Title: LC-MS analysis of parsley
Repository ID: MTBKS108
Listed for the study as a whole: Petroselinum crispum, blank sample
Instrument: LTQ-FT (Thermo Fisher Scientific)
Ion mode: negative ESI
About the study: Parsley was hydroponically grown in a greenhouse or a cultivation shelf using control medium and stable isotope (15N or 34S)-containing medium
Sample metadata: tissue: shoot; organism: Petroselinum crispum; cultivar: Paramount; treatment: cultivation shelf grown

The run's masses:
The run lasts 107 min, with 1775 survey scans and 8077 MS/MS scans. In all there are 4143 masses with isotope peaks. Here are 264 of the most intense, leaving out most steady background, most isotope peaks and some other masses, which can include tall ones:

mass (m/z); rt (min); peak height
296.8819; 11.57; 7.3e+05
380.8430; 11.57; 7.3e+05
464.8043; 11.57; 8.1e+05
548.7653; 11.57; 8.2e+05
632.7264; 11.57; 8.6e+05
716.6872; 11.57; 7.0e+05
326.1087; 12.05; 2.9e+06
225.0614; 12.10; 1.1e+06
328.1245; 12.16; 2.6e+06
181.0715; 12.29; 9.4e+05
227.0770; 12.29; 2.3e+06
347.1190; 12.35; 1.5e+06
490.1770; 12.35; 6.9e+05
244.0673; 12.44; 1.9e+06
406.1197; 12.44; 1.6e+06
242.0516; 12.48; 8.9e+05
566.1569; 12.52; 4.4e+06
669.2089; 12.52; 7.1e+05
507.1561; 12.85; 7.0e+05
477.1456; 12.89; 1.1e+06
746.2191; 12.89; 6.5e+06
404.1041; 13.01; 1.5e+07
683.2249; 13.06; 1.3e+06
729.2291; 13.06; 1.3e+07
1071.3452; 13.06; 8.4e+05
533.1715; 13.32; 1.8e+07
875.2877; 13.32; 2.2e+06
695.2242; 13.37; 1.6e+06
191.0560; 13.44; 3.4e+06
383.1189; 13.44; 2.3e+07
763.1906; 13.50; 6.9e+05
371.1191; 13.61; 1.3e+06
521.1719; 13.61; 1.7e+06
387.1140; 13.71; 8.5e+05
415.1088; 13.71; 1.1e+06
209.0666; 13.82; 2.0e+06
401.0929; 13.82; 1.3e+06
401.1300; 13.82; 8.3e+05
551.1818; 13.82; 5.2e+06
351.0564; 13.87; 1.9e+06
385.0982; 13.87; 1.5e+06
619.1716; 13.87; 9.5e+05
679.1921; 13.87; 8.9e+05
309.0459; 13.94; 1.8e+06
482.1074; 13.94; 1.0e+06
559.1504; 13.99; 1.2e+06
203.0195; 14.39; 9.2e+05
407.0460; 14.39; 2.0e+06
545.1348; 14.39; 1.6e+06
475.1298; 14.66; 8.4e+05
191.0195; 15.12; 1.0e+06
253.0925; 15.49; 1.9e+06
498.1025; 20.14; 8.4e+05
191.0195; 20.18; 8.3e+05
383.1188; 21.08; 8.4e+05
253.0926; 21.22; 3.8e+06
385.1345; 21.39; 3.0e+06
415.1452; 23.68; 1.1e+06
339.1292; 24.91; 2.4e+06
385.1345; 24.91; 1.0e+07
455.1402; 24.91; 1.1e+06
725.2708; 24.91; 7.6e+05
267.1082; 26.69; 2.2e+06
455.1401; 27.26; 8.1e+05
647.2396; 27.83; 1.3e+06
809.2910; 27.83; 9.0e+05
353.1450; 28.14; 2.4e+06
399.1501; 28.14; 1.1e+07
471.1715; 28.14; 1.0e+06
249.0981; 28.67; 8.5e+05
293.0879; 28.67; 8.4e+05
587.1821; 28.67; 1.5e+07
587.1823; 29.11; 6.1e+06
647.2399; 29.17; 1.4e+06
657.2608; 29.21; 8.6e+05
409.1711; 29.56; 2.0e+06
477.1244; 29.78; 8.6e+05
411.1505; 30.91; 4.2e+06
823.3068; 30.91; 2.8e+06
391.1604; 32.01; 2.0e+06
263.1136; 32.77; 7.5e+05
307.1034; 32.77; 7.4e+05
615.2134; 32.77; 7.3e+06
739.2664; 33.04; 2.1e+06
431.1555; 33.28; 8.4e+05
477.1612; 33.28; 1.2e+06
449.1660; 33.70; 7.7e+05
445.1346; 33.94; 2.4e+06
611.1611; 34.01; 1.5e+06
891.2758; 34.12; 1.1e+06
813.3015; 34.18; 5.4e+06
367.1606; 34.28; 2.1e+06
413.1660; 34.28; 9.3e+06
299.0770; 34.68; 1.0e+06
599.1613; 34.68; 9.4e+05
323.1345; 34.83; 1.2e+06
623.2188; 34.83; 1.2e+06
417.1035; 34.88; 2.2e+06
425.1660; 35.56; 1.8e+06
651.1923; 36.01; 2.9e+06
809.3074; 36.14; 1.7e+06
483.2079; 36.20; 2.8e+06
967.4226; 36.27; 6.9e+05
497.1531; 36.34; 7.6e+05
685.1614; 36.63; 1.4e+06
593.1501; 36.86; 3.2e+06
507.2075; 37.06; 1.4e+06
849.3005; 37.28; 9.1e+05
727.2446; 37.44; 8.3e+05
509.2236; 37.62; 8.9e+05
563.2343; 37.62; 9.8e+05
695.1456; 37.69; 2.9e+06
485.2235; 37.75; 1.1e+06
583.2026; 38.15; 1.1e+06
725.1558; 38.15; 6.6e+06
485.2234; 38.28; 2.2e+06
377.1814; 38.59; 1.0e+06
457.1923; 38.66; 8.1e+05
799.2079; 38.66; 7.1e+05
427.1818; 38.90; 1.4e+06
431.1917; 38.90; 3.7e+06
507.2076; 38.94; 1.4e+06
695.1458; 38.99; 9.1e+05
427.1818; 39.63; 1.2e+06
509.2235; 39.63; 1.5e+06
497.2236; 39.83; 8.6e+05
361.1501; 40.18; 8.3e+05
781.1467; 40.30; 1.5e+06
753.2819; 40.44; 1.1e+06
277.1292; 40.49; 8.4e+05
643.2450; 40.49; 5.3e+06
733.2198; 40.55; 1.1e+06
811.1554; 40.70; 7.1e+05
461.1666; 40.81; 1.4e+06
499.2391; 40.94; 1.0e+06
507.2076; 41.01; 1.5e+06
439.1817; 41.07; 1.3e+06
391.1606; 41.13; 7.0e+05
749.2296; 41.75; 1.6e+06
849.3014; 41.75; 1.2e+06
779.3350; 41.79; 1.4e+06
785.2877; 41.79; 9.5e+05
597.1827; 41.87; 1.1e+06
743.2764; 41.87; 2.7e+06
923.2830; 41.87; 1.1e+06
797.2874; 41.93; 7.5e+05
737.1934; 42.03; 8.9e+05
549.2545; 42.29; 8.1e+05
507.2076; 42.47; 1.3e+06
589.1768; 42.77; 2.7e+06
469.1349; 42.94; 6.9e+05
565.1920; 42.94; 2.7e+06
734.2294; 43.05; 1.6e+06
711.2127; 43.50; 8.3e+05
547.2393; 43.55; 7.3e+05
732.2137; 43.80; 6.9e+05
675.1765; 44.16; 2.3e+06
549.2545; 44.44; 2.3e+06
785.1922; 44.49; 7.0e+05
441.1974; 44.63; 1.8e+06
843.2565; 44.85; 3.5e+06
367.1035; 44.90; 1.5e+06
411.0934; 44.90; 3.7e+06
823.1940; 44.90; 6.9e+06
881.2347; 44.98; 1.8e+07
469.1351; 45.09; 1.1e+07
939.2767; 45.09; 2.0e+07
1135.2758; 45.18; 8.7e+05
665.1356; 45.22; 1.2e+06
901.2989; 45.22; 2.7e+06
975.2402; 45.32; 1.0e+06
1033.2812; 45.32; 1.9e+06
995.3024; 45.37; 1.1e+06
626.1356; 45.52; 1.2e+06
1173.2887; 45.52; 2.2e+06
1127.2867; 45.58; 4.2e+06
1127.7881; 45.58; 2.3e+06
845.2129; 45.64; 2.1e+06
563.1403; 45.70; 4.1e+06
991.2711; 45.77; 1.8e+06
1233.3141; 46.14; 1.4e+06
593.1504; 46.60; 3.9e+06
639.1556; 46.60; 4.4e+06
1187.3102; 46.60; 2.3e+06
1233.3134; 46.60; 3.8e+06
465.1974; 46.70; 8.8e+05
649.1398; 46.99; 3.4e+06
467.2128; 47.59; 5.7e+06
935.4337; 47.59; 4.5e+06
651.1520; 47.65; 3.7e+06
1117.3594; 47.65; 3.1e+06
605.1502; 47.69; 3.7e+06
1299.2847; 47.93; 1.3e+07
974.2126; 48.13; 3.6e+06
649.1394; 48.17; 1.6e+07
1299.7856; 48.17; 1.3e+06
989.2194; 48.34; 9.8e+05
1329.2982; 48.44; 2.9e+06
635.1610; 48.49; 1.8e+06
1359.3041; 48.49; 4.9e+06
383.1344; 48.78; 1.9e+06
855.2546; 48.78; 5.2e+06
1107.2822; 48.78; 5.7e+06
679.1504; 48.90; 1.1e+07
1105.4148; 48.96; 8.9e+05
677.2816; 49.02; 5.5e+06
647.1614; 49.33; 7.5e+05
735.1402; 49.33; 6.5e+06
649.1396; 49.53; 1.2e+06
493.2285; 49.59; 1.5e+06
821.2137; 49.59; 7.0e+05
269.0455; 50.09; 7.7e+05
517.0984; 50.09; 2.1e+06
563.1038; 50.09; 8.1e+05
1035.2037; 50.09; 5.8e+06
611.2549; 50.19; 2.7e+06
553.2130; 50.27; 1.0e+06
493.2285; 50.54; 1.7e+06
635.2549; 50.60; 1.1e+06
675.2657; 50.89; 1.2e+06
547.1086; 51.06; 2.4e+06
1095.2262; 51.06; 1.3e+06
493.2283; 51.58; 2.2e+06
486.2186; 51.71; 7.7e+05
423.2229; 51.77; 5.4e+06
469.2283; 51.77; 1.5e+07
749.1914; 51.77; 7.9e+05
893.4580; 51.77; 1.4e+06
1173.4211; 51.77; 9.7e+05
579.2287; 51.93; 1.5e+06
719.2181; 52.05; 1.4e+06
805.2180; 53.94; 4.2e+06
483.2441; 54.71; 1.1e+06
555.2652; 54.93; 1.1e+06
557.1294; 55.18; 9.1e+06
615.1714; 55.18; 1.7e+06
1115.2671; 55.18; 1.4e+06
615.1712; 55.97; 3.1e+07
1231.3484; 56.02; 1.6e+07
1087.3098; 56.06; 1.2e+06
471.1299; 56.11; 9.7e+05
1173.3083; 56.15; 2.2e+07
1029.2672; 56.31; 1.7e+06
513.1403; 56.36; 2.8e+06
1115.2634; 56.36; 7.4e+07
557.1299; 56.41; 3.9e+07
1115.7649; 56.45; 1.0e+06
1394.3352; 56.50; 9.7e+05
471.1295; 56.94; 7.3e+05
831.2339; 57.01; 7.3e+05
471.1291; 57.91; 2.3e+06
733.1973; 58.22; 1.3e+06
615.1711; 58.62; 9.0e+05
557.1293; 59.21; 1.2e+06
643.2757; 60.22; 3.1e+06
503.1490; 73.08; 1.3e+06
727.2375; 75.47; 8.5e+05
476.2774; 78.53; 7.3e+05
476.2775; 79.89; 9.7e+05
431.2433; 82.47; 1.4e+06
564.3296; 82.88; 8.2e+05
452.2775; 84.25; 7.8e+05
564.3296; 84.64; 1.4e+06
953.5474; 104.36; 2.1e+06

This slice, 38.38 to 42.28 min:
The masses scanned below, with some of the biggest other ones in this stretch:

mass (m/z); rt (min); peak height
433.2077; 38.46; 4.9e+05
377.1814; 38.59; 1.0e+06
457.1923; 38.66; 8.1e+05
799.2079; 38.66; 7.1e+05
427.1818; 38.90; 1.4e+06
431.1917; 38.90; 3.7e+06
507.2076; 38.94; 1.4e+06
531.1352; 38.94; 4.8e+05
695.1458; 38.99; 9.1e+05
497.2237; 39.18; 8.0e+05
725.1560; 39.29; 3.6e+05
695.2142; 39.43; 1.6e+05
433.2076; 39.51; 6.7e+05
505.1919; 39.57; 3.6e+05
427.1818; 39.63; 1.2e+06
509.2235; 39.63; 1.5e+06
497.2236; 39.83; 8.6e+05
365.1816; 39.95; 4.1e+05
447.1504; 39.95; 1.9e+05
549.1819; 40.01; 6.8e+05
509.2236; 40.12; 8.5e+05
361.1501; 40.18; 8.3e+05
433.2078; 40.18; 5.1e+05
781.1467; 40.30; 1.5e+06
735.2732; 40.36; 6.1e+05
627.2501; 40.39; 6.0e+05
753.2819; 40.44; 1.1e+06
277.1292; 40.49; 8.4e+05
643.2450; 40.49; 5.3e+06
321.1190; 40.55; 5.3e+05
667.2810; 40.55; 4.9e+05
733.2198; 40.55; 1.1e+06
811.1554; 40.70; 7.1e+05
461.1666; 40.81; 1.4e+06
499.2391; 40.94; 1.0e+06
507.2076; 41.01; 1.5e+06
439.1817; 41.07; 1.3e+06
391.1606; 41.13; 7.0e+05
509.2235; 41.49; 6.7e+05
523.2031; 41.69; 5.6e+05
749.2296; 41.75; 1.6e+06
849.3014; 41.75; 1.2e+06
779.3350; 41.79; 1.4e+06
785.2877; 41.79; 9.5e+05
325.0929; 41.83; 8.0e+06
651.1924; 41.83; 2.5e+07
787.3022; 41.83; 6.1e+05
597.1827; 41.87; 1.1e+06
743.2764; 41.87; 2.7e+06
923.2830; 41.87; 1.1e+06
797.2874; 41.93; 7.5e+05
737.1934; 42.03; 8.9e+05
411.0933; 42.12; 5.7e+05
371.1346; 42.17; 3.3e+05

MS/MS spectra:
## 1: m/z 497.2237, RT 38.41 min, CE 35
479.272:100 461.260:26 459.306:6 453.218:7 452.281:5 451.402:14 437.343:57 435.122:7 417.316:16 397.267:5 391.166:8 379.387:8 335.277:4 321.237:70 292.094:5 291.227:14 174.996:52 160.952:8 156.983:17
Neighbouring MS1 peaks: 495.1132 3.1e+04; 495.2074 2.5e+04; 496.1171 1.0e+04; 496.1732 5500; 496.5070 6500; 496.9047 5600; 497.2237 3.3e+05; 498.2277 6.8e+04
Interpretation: Ion formula probably C21H37O13-. A better scan would help confirm this. Some main peaks are unassigned, so the spectrum may be mixed.

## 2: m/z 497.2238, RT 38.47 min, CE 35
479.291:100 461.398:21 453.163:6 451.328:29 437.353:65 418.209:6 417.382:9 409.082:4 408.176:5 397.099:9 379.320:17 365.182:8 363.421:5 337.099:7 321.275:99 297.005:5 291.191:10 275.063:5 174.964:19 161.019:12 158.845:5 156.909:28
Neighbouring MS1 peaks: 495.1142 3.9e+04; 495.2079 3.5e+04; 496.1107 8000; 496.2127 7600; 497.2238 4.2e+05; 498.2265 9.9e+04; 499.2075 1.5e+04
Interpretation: Ion formula probably C21H37O13-. Some main peaks are unassigned, so the spectrum may be mixed.

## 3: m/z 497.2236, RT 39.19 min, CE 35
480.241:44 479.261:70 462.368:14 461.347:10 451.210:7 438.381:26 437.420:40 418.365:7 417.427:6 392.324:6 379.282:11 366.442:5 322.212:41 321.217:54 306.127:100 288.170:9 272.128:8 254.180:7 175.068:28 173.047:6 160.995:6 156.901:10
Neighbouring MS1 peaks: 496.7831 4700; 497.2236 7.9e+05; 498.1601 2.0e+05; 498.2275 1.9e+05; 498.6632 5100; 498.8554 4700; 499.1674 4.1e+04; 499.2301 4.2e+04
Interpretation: Ion formula probably C21H37O13-. A better scan would help confirm this. Some main peaks are unassigned, so the spectrum may be mixed.

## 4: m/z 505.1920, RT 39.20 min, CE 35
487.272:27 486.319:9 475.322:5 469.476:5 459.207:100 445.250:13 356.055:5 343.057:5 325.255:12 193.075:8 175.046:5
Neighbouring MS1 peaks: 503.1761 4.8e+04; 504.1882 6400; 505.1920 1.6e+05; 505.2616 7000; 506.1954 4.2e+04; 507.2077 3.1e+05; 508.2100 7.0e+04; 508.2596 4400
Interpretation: Ion formula probably C22H33O13-. A better scan would help confirm this. Some main peaks are unassigned, so the spectrum may be mixed.

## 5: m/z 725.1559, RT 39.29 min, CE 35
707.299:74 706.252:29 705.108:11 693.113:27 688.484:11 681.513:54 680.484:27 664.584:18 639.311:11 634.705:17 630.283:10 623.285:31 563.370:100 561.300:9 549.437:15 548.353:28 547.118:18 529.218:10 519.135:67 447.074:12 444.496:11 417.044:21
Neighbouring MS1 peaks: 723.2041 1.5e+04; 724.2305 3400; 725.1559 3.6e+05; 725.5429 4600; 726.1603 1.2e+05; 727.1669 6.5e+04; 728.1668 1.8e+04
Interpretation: Ion formula probably C31H33O20-. Some main peaks are unassigned, so the spectrum may be mixed.

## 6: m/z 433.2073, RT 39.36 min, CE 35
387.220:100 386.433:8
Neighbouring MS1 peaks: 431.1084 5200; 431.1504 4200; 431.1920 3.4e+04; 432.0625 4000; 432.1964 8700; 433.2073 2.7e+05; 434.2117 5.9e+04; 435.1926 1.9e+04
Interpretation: Ion formula probably C20H33O10-. A better scan would help confirm this. Some main peaks are unassigned, so the spectrum may be mixed.

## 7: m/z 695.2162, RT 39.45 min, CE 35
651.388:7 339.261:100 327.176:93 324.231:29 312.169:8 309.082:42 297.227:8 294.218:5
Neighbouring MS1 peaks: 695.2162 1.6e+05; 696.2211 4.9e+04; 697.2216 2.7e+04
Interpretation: C32H39O17-; most likely C32H40O17 as [M-H]-. No structure assigned. A better scan would help confirm this. Confidence 0.87.
Peaks:
309.082: C11H17O10-
324.231: C19H32O4-•
327.176: C24H23O-

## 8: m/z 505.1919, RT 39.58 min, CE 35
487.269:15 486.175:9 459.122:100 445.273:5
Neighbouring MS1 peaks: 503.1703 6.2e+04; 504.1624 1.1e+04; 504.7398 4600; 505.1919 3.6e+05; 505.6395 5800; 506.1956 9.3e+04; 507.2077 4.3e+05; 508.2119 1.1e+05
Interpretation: Ion formula probably C22H33O13-. A better scan would help confirm this. Some main peaks are unassigned, so the spectrum may be mixed.

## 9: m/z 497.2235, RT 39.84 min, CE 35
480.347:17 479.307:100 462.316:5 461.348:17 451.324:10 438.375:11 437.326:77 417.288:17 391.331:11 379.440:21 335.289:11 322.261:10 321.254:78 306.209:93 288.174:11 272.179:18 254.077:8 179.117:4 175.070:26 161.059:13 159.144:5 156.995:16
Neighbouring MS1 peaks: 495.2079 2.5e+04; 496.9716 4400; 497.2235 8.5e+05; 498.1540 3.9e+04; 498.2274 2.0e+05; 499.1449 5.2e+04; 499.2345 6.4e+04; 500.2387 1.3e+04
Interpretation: Ion formula probably C21H37O13-. A better scan would help confirm this. Some main peaks are unassigned, so the spectrum may be mixed.

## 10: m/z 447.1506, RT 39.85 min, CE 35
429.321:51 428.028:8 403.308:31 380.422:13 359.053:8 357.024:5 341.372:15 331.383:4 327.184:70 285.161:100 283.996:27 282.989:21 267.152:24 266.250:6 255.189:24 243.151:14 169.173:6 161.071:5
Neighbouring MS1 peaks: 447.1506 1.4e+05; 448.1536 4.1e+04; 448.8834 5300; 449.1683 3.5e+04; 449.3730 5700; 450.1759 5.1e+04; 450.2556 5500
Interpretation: Ion formula probably C19H27O12-. A better scan would help confirm this. Some main peaks are unassigned, so the spectrum may be mixed.

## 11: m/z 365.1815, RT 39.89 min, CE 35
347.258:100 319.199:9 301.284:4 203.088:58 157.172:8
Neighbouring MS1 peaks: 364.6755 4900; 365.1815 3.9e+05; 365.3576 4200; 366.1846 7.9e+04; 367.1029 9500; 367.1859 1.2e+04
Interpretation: Composition C16H29O9-; not identified further. A better scan would help confirm this. Some main peaks are unassigned, so the spectrum may be mixed.

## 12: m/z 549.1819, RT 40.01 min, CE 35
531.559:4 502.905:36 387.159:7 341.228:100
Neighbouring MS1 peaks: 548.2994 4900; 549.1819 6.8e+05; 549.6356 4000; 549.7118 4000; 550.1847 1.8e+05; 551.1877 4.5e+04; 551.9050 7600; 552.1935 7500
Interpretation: Ion formula probably C23H33O15-. A better scan would help confirm this. Some main peaks are unassigned, so the spectrum may be mixed.

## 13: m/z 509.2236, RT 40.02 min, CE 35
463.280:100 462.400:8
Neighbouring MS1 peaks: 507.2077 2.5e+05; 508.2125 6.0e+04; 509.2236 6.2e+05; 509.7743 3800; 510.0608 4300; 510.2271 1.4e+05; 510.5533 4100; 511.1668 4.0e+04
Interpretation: Composition C22H37O13-; not identified further. A better scan would help confirm this. Some main peaks are unassigned, so the spectrum may be mixed.

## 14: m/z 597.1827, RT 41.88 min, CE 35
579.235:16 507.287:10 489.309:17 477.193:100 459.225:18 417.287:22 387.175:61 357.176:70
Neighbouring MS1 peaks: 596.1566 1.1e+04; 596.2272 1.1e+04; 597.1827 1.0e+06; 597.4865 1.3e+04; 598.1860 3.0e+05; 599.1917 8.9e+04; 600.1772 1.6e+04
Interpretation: Composition C27H33O15-; not identified further. A better scan would help confirm this. Some main peaks are unassigned, so the spectrum may be mixed.

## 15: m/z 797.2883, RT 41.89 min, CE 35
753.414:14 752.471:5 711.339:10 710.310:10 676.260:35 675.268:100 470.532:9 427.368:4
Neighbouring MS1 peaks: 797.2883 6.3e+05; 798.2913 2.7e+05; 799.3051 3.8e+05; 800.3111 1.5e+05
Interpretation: Ion formula probably C37H49O19-. Confidence 0.57.
Peaks:
675.268: C34H43O14-
676.260: C30H44O17-•

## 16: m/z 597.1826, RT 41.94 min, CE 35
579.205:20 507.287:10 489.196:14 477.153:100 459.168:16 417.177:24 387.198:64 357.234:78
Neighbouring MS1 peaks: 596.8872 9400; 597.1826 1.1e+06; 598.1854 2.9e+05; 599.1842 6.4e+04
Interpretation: Composition C27H33O15-; not identified further. A better scan would help confirm this. Some main peaks are unassigned, so the spectrum may be mixed.

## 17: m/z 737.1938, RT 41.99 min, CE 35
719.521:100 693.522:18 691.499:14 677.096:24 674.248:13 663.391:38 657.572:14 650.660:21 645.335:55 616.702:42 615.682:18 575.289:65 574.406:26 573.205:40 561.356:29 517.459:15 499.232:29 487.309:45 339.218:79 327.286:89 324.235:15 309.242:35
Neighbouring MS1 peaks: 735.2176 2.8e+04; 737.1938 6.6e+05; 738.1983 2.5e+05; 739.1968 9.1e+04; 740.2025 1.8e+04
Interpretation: Ion formula probably C33H37O19-. Some main peaks are unassigned, so the spectrum may be mixed.

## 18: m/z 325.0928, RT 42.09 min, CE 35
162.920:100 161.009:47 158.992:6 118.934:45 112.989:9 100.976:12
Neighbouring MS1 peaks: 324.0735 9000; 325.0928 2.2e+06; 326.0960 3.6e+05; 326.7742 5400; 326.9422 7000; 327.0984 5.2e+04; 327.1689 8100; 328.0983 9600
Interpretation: Ion formula probably C15H17O8-. Some main peaks are unassigned, so the spectrum may be mixed.

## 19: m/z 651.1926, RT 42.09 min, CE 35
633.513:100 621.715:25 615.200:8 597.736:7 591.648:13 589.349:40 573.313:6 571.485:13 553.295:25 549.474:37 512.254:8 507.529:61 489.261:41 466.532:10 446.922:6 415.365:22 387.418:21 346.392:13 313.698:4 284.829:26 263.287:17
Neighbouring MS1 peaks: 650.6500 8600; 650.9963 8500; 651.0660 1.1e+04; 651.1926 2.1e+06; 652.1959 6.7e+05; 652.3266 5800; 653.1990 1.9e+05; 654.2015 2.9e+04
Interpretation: Ion formula probably C30H35O16-. A better scan would help confirm this. Some main peaks are unassigned, so the spectrum may be mixed.

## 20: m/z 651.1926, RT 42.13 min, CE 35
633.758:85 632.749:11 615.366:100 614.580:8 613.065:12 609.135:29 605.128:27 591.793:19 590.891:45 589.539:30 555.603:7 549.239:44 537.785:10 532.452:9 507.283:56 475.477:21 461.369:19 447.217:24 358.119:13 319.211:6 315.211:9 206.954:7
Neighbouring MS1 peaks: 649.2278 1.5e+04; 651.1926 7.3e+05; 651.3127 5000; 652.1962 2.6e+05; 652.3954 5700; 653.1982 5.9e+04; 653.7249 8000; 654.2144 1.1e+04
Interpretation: Ion formula probably C30H35O16-. Some main peaks are unassigned, so the spectrum may be mixed.

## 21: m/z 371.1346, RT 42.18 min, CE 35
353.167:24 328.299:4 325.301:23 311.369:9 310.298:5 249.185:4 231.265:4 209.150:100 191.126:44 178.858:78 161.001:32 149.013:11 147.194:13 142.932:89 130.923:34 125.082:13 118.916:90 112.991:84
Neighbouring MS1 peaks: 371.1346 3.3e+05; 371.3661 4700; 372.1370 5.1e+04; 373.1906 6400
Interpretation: Ion formula probably C17H23O9-. A better scan would help confirm this. Some main peaks are unassigned, so the spectrum may be mixed.

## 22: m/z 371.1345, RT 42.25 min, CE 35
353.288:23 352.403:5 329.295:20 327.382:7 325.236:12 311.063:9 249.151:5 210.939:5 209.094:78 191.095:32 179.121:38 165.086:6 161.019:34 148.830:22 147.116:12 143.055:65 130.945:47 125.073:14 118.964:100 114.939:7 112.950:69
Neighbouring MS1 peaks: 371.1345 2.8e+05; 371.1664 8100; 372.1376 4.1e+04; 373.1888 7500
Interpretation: Ion formula probably C17H23O9-. Some main peaks are unassigned, so the spectrum may be mixed.

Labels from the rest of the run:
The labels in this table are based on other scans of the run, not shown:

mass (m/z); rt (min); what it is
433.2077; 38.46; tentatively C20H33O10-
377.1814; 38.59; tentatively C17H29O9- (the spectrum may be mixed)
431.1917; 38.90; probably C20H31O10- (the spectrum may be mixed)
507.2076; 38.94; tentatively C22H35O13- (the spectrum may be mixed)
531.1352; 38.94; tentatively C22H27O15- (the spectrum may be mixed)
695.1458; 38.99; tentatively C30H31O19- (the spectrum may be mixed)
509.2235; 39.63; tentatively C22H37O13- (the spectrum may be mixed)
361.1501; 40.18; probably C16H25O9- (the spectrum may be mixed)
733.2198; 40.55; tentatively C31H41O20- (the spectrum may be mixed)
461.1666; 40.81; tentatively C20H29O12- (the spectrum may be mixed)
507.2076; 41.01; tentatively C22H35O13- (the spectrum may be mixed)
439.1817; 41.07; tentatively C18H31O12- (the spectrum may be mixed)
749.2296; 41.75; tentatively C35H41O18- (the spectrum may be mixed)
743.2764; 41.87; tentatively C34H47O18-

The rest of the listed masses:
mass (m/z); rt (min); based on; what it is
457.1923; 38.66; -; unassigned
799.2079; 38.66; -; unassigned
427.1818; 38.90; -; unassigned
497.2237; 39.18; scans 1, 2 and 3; tentatively C21H37O13- (the spectrum may be mixed)
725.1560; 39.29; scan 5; tentatively C31H33O20- (the spectrum may be mixed)
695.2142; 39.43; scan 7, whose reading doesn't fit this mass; unassigned
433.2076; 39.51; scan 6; tentatively C20H33O10- (the spectrum may be mixed)
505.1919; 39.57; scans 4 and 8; tentatively C22H33O13- (the spectrum may be mixed)
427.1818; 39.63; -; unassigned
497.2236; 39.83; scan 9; tentatively C21H37O13- (the spectrum may be mixed)
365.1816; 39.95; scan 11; probably C16H29O9- (the spectrum may be mixed)
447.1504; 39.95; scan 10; tentatively C19H27O12- (the spectrum may be mixed)
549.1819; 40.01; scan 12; tentatively C23H33O15- (the spectrum may be mixed)
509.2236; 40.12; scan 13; probably C22H37O13- (the spectrum may be mixed)
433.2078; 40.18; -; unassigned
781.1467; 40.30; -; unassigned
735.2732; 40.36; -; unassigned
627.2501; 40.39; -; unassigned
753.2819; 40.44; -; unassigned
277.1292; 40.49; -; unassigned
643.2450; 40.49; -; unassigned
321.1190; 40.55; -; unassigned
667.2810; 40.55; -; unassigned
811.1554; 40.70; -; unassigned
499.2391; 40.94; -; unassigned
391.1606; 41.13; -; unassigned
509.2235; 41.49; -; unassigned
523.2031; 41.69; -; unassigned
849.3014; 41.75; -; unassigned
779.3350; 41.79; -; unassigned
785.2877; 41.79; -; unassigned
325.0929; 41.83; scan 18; tentatively C15H17O8- (the spectrum may be mixed)
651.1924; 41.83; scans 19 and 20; tentatively C30H35O16- (the spectrum may be mixed)
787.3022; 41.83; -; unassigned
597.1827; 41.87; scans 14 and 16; probably C27H33O15- (the spectrum may be mixed)
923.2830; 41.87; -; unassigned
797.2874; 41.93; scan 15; tentatively C37H49O19-
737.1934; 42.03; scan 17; tentatively C33H37O19- (the spectrum may be mixed)
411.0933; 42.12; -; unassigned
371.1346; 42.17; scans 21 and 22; tentatively C17H23O9- (the spectrum may be mixed)